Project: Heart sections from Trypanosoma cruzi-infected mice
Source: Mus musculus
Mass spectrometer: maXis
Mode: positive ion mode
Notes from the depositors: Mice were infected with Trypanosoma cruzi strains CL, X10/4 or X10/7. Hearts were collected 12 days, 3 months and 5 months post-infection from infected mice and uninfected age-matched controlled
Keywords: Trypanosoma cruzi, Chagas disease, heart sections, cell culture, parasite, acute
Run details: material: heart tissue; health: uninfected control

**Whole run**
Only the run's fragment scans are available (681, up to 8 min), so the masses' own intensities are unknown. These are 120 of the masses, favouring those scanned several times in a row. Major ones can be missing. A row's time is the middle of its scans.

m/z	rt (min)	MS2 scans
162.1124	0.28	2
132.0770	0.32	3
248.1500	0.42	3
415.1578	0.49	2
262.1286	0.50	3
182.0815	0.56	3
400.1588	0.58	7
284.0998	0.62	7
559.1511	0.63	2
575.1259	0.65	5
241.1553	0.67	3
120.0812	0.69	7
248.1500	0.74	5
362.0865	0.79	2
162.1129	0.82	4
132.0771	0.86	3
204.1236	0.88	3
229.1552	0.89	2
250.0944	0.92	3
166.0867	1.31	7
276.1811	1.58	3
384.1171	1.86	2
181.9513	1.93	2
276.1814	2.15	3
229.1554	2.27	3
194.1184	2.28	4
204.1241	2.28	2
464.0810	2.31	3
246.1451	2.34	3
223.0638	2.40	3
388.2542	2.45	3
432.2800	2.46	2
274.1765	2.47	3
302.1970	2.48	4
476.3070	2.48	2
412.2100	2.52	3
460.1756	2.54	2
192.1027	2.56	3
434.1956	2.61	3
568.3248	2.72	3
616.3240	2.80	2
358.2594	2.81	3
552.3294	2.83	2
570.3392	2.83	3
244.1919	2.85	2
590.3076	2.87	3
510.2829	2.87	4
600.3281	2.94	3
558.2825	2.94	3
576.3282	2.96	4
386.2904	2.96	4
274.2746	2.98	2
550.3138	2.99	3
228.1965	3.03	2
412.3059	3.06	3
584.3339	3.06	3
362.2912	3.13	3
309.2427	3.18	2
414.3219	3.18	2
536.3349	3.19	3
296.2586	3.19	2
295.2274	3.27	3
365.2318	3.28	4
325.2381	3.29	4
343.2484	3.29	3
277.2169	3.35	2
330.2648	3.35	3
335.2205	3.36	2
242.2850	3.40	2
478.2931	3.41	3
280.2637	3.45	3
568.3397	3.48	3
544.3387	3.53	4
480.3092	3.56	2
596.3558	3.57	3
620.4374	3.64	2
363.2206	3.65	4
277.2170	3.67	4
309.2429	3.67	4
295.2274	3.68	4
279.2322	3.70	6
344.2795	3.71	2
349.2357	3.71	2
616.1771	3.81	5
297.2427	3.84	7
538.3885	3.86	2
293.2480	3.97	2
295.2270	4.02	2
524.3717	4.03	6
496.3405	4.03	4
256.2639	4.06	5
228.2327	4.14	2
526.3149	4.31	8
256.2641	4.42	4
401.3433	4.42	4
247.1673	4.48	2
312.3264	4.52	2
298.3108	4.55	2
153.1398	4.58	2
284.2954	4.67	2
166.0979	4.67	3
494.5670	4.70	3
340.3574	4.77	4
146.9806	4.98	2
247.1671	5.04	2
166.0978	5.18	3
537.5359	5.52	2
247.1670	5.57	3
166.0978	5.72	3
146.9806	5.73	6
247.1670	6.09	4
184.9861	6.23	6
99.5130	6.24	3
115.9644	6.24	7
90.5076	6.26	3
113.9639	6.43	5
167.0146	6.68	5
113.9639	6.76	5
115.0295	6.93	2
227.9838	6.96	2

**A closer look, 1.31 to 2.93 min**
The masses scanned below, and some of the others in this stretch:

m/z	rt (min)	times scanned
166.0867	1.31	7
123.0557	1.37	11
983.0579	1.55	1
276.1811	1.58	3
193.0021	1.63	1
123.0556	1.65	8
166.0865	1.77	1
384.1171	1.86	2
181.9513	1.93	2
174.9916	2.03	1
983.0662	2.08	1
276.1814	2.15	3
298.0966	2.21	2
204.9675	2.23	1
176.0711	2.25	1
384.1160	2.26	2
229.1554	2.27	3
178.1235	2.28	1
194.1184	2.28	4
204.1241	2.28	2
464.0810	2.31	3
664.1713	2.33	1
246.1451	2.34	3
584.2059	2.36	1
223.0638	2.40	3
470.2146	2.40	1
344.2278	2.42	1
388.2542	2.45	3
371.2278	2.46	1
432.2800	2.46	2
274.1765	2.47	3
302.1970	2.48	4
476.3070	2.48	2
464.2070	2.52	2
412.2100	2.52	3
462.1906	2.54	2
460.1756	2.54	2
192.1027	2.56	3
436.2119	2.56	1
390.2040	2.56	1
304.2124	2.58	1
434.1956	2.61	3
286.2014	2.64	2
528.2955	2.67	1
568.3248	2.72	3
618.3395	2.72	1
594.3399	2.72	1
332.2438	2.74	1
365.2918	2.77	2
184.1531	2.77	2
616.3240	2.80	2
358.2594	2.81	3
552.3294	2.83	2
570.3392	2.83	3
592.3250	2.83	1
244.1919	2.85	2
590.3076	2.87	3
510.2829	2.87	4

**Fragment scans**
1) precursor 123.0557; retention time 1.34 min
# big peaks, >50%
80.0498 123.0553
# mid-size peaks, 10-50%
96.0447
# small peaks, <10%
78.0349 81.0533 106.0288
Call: Nicotinamide, NC(=O)c1cccnc1; C6H6N2O, [M+H]+. No standard was run. Class: Pyridines and derivatives.
Possible structures for C6H6N2O [M+H]+ (probability):
- Nicotinamide, NC(=O)c1cccnc1 (90%)
- none of these (10%)
Peaks:
- m/z 78.0349 C5H4N+ (CH3NO lost)
- m/z 80.0498 C5H6N+ (HNCO lost)
- m/z 96.0447 C5H6NO+ (HCN lost)
- m/z 106.0288 C6H4NO+ (NH3 lost)
- m/z 123.0553 C6H7N2O+ (precursor)

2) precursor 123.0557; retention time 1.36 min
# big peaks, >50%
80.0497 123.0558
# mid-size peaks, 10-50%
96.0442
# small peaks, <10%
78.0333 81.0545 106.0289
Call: Nicotinamide, NC(=O)c1cccnc1; C6H6N2O, [M+H]+. No standard was run. Class: Pyridines and derivatives.
Possible structures for C6H6N2O [M+H]+ (probability):
- Nicotinamide, NC(=O)c1cccnc1 (90%)
- none of these (10%)
Peaks:
- m/z 78.0333 C5H4N+ (CH3NO lost)
- m/z 80.0497 C5H6N+ (HNCO lost)
- m/z 96.0442 C5H6NO+ (HCN lost)
- m/z 123.0558 C6H7N2O+ (precursor)

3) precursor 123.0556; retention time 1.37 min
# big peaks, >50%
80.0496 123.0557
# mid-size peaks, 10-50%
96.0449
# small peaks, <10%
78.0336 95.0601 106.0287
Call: Nicotinamide, NC(=O)c1cccnc1; C6H6N2O, [M+H]+. No standard was run. Class: Pyridines and derivatives.
Possible structures for C6H6N2O [M+H]+ (probability):
- Nicotinamide, NC(=O)c1cccnc1 (90%)
- none of these (10%)
Peaks:
- m/z 78.0336 C5H4N+ (CH3NO lost)
- m/z 80.0496 C5H6N+ (HNCO lost)
- m/z 96.0449 C5H6NO+ (HCN lost)
- m/z 106.0287 C6H4NO+ (NH3 lost)
- m/z 123.0557 C6H7N2O+ (precursor)

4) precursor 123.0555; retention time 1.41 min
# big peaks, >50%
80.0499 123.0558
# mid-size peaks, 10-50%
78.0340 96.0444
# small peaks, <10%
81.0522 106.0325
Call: Nicotinamide, NC(=O)c1cccnc1; C6H6N2O, [M+H]+. No standard was run. Class: Pyridines and derivatives.
Possible structures for C6H6N2O [M+H]+ (probability):
- Nicotinamide, NC(=O)c1cccnc1 (91%)
- none of these (9%)
Peaks:
- m/z 78.0340 C5H4N+ (CH3NO lost)
- m/z 80.0499 C5H6N+ (HNCO lost)
- m/z 96.0444 C5H6NO+ (HCN lost)
- m/z 123.0558 C6H7N2O+ (precursor)

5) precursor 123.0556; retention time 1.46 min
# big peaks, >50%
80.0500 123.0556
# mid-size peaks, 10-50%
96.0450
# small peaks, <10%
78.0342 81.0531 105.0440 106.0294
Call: Nicotinamide, NC(=O)c1cccnc1; C6H6N2O, [M+H]+. No standard was run. Class: Pyridines and derivatives.
Possible structures for C6H6N2O [M+H]+ (probability):
- Nicotinamide, NC(=O)c1cccnc1 (91%)
- none of these (9%)
Peaks:
- m/z 78.0342 C5H4N+ (CH3NO lost)
- m/z 80.0500 C5H6N+ (HNCO lost)
- m/z 96.0450 C5H6NO+ (HCN lost)
- m/z 123.0556 C6H7N2O+ (precursor)

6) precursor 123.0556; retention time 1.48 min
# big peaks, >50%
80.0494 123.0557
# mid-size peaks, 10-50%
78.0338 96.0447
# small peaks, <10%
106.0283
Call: Nicotinamide, NC(=O)c1cccnc1; C6H6N2O, [M+H]+. No standard was run. Class: Pyridines and derivatives.
Possible structures for C6H6N2O [M+H]+ (probability):
- Nicotinamide, NC(=O)c1cccnc1 (91%)
- none of these (9%)
Peaks:
- m/z 78.0338 C5H4N+ (CH3NO lost)
- m/z 80.0494 C5H6N+ (HNCO lost)
- m/z 96.0447 C5H6NO+ (HCN lost)
- m/z 106.0283 C6H4NO+ (NH3 lost)
- m/z 123.0557 C6H7N2O+ (precursor)

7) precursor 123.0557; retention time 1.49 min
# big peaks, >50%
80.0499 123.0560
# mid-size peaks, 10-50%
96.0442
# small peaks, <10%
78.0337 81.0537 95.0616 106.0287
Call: Nicotinamide, NC(=O)c1cccnc1; C6H6N2O, [M+H]+. No standard was run. Class: Pyridines and derivatives.
Possible structures for C6H6N2O [M+H]+ (probability):
- Nicotinamide, NC(=O)c1cccnc1 (90%)
- none of these (10%)
Peaks:
- m/z 78.0337 C5H4N+ (CH3NO lost)
- m/z 80.0499 C5H6N+ (HNCO lost)
- m/z 96.0442 C5H6NO+ (HCN lost)
- m/z 106.0287 C6H4NO+ (NH3 lost)
- m/z 123.0560 C6H7N2O+ (precursor)

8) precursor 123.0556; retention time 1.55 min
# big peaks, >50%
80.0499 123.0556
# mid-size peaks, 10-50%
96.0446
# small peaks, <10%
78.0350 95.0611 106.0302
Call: Nicotinamide, NC(=O)c1cccnc1; C6H6N2O, [M+H]+. No standard was run.
Possible structures for C6H6N2O [M+H]+ (probability):
- Nicotinamide, NC(=O)c1cccnc1 (90%)
- none of these (10%)
Peaks:
- m/z 78.0350 C5H4N+ (CH3NO lost)
- m/z 80.0499 C5H6N+ (HNCO lost)
- m/z 96.0446 C5H6NO+ (HCN lost)
- m/z 106.0302 C6H4NO+ (NH3 lost)
- m/z 123.0556 C6H7N2O+ (precursor)

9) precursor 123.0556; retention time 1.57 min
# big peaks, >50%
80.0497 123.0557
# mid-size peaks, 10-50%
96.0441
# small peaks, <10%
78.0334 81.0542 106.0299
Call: Nicotinamide, NC(=O)c1cccnc1; C6H6N2O, [M+H]+. No standard was run.
Possible structures for C6H6N2O [M+H]+ (probability):
- Nicotinamide, NC(=O)c1cccnc1 (90%)
- none of these (10%)
Peaks:
- m/z 78.0334 C5H4N+ (CH3NO lost)
- m/z 80.0497 C5H6N+ (HNCO lost)
- m/z 96.0441 C5H6NO+ (HCN lost)
- m/z 106.0299 C6H4NO+ (NH3 lost)
- m/z 123.0557 C6H7N2O+ (precursor)

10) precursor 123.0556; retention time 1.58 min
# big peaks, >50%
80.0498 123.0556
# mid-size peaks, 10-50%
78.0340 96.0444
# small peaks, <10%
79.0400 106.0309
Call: Nicotinamide, NC(=O)c1cccnc1; C6H6N2O, [M+H]+. No standard was run. Class: Pyridines and derivatives.
Possible structures for C6H6N2O [M+H]+ (probability):
- Nicotinamide, NC(=O)c1cccnc1 (91%)
- none of these (9%)
Peaks:
- m/z 78.0340 C5H4N+ (CH3NO lost)
- m/z 80.0498 C5H6N+ (HNCO lost)
- m/z 96.0444 C5H6NO+ (HCN lost)
- m/z 123.0556 C6H7N2O+ (precursor)

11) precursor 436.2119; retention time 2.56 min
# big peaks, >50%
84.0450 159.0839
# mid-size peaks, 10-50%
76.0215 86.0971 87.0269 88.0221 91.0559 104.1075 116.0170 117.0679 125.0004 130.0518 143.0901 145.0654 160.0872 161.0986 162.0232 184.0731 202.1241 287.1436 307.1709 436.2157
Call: Losses from the precursor: C5H7NO3 to 307.1709. Fragments with one fitting formula: 104.1075 C5H14NO+, 86.0971 C5H12N+, 84.0450 C4H6NO+. Formula candidates: C18H34N3O7S+ 0.14. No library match.

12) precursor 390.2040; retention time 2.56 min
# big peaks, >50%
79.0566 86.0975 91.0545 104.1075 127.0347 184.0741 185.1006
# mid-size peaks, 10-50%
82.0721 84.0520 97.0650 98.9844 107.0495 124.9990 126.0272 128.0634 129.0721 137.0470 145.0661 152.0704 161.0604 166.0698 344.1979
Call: Losses from the precursor: CH2O2 to 344.1979. Fragments with one fitting formula: 104.1075 C5H14NO+, 91.0545 C7H7+, 86.0975 C5H12N+. No confident formula. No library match.

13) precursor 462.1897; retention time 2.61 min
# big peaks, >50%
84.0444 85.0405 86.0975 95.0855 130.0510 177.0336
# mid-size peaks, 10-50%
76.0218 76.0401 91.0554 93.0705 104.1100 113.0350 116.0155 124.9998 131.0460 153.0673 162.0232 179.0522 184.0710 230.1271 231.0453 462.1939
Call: Fragments with one fitting formula: 95.0855 C7H11+, 93.0705 C7H9+, 91.0554 C7H7+, 86.0975 C5H12N+, 85.0405 C3H5N2O+, 84.0444 C4H6NO+, 76.0401 C2H6NO2+. Formula candidates: C19H32N3O8S+ 0.11. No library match.

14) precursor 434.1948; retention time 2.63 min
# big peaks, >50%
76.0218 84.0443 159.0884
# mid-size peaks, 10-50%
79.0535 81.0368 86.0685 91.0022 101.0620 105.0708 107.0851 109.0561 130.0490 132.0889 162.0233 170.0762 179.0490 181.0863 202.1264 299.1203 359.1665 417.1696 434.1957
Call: Ion C18H32N3O7S+, likely [M+H]+ of C18H31N3O7S; structure open. Class: Carboxylic acids and derivatives. A better scan would help confirm this.
Possible structures for C18H31N3O7S [M+H]+ (probability):
- CCCCCC(=O)CCSCC(NC(=O)CCC(N)C(=O)O)C(=O)NCC(=O)O (in silico) (13%)
- CCCCCC(CC=O)SCC(NC(=O)CCC(N)C(=O)O)C(=O)NCC(=O)O (10%)
- none of these (77%)
Peaks:
- m/z 76.0218 C2H6NS+
- m/z 79.0535 C6H7+
- m/z 84.0443 C4H6NO+
- m/z 91.0022 C2H3O4+
- m/z 105.0708 C8H9+
- m/z 107.0851 C8H11+
- m/z 130.0490 C5H8NO3+
- m/z 162.0233 C5H8NO3S+
- m/z 181.0863 C10H13O3+
- m/z 202.1264 C10H20NOS+
- m/z 299.1203 C17H19N2OS+
- m/z 359.1665 C16H27N2O5S+ (C2H5NO2 lost)
- m/z 417.1696 C18H29N2O7S+ (NH3 lost)
- m/z 434.1957 C18H32N3O7S+ (precursor)

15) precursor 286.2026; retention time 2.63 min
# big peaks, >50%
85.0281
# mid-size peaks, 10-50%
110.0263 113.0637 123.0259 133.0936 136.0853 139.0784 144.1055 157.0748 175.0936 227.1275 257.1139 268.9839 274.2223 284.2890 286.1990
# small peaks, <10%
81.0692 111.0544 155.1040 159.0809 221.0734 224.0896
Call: Best ion formula, uncertain: C15H28NO4+.

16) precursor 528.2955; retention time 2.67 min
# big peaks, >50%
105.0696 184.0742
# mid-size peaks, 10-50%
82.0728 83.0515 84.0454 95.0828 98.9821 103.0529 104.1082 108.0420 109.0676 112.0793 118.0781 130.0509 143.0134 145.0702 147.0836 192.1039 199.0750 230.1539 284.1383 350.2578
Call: Fragments with one fitting formula: 104.1082 C5H14NO+, 84.0454 C4H6NO+. No confident formula. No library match.

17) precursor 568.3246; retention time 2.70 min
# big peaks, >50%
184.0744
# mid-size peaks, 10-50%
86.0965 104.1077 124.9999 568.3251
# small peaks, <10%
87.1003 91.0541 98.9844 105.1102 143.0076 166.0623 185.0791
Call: A weak lead: PC 18:1;O2, C26H50NO10P, [M+H]+.
Peaks:
- m/z 86.0965 C5H12N+
- m/z 98.9844 H4O4P+
- m/z 104.1077 C5H14NO+
- m/z 124.9999 C2H6O4P+
- m/z 184.0744 C5H15NO4P+
- m/z 568.3251 C26H51NO10P+ (precursor)

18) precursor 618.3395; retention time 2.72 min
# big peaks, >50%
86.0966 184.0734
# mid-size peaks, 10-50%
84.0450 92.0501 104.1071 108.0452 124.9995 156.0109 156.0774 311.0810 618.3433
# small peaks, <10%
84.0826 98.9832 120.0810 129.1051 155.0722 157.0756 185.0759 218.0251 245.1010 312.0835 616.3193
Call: A weak lead: PC 22:4;O2, C30H52NO10P, [M+H]+.
Peaks:
- m/z 84.0450 C4H6NO+
- m/z 86.0966 C5H12N+
- m/z 92.0501 C6H6N+
- m/z 98.9832 H4O4P+
- m/z 104.1071 C5H14NO+
- m/z 108.0452 C6H6NO+
- m/z 120.0810 C8H10N+
- m/z 124.9995 C2H6O4P+
- m/z 184.0734 C5H15NO4P+
- m/z 245.1010 C11H17O6+
- m/z 618.3433 C30H53NO10P+ (precursor)

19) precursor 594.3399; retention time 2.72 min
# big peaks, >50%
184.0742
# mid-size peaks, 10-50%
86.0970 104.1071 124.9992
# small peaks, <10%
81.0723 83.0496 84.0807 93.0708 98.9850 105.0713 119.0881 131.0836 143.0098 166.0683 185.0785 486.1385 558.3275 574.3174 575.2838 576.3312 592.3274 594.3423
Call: Best ion formula, uncertain: C28H53NO10P+. A better scan would help confirm this.
Peaks:
- m/z 84.0807 C5H10N+
- m/z 86.0970 C5H12N+
- m/z 98.9850 H4O4P+
- m/z 104.1071 C5H14NO+
- m/z 124.9992 C2H6O4P+
- m/z 184.0742 C5H15NO4P+
- m/z 576.3312 C28H51NO9P+ (H2O lost)
- m/z 594.3423 C28H53NO10P+ (precursor)

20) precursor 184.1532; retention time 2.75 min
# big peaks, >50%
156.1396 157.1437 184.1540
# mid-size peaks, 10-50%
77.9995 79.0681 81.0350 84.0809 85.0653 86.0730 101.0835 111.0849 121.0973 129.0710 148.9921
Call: Likely inorganic or metal-containing ion. A better scan would help confirm this.

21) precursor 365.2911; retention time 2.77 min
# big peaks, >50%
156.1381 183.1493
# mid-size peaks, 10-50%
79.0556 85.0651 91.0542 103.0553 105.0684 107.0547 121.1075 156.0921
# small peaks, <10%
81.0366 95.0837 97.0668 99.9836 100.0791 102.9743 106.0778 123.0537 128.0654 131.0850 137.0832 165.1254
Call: Ion formula C20H37N4O2+; adduct and structure open. A better scan would help confirm this.
Peaks:
- m/z 79.0556 C6H7+
- m/z 85.0651 C5H9O+
- m/z 91.0542 C7H7+
- m/z 103.0553 C8H7+
- m/z 131.0850 C10H11+
- m/z 137.0832 C6H9N4+
- m/z 156.1381 C9H18NO+
- m/z 183.1493 C10H19N2O+

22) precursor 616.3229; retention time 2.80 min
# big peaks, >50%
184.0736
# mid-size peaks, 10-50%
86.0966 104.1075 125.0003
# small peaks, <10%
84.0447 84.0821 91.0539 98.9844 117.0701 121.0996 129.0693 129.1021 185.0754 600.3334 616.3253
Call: A weak lead: LPC 22:6;O3, C30H50NO10P, [M+H]+.
Peaks:
- m/z 84.0821 C5H10N+
- m/z 86.0966 C5H12N+
- m/z 104.1075 C5H14NO+
- m/z 125.0003 C2H6O4P+
- m/z 184.0736 C5H15NO4P+
- m/z 616.3253 C30H51NO10P+ (precursor)

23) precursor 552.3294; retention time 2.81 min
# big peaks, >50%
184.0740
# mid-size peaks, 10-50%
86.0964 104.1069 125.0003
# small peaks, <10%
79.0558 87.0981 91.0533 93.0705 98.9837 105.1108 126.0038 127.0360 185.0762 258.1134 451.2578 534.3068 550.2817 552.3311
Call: A weak lead: PC 18:1;O, C26H50NO9P, [M+H]+.
Peaks:
- m/z 86.0964 C5H12N+
- m/z 91.0533 C7H7+
- m/z 98.9837 H4O4P+
- m/z 104.1069 C5H14NO+
- m/z 125.0003 C2H6O4P+
- m/z 184.0740 C5H15NO4P+
- m/z 552.3311 C26H51NO9P+ (precursor)

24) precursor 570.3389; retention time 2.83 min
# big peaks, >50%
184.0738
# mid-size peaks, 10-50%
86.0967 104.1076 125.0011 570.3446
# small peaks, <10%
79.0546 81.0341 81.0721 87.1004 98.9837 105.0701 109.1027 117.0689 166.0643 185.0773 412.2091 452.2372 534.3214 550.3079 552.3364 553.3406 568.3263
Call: Fragments with one fitting formula: 104.1076 C5H14NO+, 86.0967 C5H12N+. Formula candidates: C31H49NNaO7+ 0.08. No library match.

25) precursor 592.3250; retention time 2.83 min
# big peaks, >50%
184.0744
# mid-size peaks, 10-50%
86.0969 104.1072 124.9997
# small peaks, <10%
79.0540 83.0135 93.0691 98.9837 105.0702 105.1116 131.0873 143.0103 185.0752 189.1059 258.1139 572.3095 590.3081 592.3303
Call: [M+H]+ of C28H50NO10P; a weak lead is 2-(prostaglandin H2)-glycero-3-phosphocholine, CCCCCC(O)C=CC1C2CC(OO2)C1CC=CCCCC(=O)OC(CO)COP(=O)([O-])OCC[N+](C)(C)C or something close to it. Class: Fatty Acyls.
Possible structures for C28H50NO10P [M+H]+ (probability):
- 2-(prostaglandin H2)-glycero-3-phosphocholine, CCCCCC(O)C=CC1C2CC(OO2)C1CC=CCCCC(=O)OC(CO)COP(=O)([O-])OCC[N+](C)(C)C (16%)
- 2-(prostaglandin E2)-glycero-3-phosphocholine, CCCCCC(O)C=CC1C(O)CC(=O)C1CC=CCCCC(=O)OC(CO)COP(=O)([O-])OCC[N+](C)(C)C (12%)
- none of these (72%)
Peaks:
- m/z 86.0969 C5H12N+
- m/z 98.9837 H4O4P+
- m/z 104.1072 C5H14NO+
- m/z 105.0702 C8H9+
- m/z 124.9997 C2H6O4P+
- m/z 184.0744 C5H15NO4P+
- m/z 592.3303 C28H51NO10P+ (precursor)

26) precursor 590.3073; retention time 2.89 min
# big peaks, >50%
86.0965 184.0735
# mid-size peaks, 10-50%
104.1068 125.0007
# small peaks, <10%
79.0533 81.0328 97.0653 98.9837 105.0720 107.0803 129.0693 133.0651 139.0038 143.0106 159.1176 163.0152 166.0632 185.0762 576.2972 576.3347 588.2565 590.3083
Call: Best ion formula, uncertain: C28H49NO10P+.
Peaks:
- m/z 79.0533 C6H7+
- m/z 86.0965 C5H12N+
- m/z 98.9837 H4O4P+
- m/z 104.1068 C5H14NO+
- m/z 125.0007 C2H6O4P+
- m/z 184.0735 C5H15NO4P+
- m/z 590.3083 C28H49NO10P+ (precursor)

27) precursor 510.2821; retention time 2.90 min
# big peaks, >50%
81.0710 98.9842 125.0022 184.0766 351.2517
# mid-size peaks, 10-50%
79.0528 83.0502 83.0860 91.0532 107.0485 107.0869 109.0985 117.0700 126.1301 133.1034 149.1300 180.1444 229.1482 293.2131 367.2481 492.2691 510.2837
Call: Fragments with one fitting formula: 117.0700 C9H9+, 107.0869 C8H11+, 83.0860 C6H11+, 83.0502 C5H7O+, 81.0710 C6H9+. No confident formula. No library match.

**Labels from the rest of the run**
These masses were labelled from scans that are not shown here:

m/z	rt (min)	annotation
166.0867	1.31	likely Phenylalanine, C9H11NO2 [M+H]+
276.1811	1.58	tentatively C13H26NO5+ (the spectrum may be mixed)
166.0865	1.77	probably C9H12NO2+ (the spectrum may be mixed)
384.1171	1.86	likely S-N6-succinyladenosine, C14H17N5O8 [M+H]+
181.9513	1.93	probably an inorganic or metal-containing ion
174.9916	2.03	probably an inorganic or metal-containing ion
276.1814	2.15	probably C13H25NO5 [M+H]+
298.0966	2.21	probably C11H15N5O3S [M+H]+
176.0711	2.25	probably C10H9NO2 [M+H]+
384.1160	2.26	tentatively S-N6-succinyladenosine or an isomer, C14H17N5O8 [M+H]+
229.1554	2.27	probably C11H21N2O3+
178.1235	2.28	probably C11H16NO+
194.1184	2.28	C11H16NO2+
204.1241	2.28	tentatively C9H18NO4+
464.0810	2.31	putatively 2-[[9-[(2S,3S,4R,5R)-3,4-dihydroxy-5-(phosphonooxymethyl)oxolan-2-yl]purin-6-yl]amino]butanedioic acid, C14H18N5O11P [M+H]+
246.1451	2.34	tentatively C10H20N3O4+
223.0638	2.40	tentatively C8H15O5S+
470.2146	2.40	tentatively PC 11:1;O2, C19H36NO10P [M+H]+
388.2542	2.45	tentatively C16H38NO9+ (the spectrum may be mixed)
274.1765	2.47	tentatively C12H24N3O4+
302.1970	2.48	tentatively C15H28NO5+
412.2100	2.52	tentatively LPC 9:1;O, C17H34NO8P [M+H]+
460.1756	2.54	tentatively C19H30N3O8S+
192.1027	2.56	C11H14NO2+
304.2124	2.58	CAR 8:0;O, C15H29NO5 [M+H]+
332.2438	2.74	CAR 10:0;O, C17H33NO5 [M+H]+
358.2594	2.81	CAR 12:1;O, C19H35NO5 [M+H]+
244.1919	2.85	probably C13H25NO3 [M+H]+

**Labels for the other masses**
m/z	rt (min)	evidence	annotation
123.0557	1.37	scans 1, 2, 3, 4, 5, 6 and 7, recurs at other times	Nicotinamide, C6H6N2O [M+H]+ (perhaps background, or a peak's tail)
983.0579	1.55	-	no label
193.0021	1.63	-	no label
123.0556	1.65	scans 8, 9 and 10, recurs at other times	Nicotinamide, C6H6N2O [M+H]+ (perhaps background, or a peak's tail)
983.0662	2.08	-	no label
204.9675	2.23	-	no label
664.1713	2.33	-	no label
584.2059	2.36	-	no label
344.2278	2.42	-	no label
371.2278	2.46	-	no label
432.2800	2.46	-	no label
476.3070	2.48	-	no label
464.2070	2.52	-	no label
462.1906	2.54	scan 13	no label
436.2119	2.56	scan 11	no label
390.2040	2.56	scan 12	no label
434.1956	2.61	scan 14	probably C18H31N3O7S [M+H]+
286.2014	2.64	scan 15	tentatively C15H28NO4+
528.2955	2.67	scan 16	no label
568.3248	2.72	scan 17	tentatively PC 18:1;O2, C26H50NO10P [M+H]+
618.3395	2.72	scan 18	tentatively PC 22:4;O2, C30H52NO10P [M+H]+
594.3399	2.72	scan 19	tentatively C28H53NO10P+
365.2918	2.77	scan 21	probably C20H37N4O2+
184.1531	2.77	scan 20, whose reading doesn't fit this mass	no label
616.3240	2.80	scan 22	tentatively LPC 22:6;O3, C30H50NO10P [M+H]+
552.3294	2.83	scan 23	tentatively PC 18:1;O, C26H50NO9P [M+H]+
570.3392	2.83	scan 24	no label
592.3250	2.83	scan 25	tentatively 2-(prostaglandin H2)-glycero-3-phosphocholine or an isomer, C28H50NO10P [M+H]+
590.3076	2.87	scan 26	tentatively C28H49NO10P+
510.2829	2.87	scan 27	no label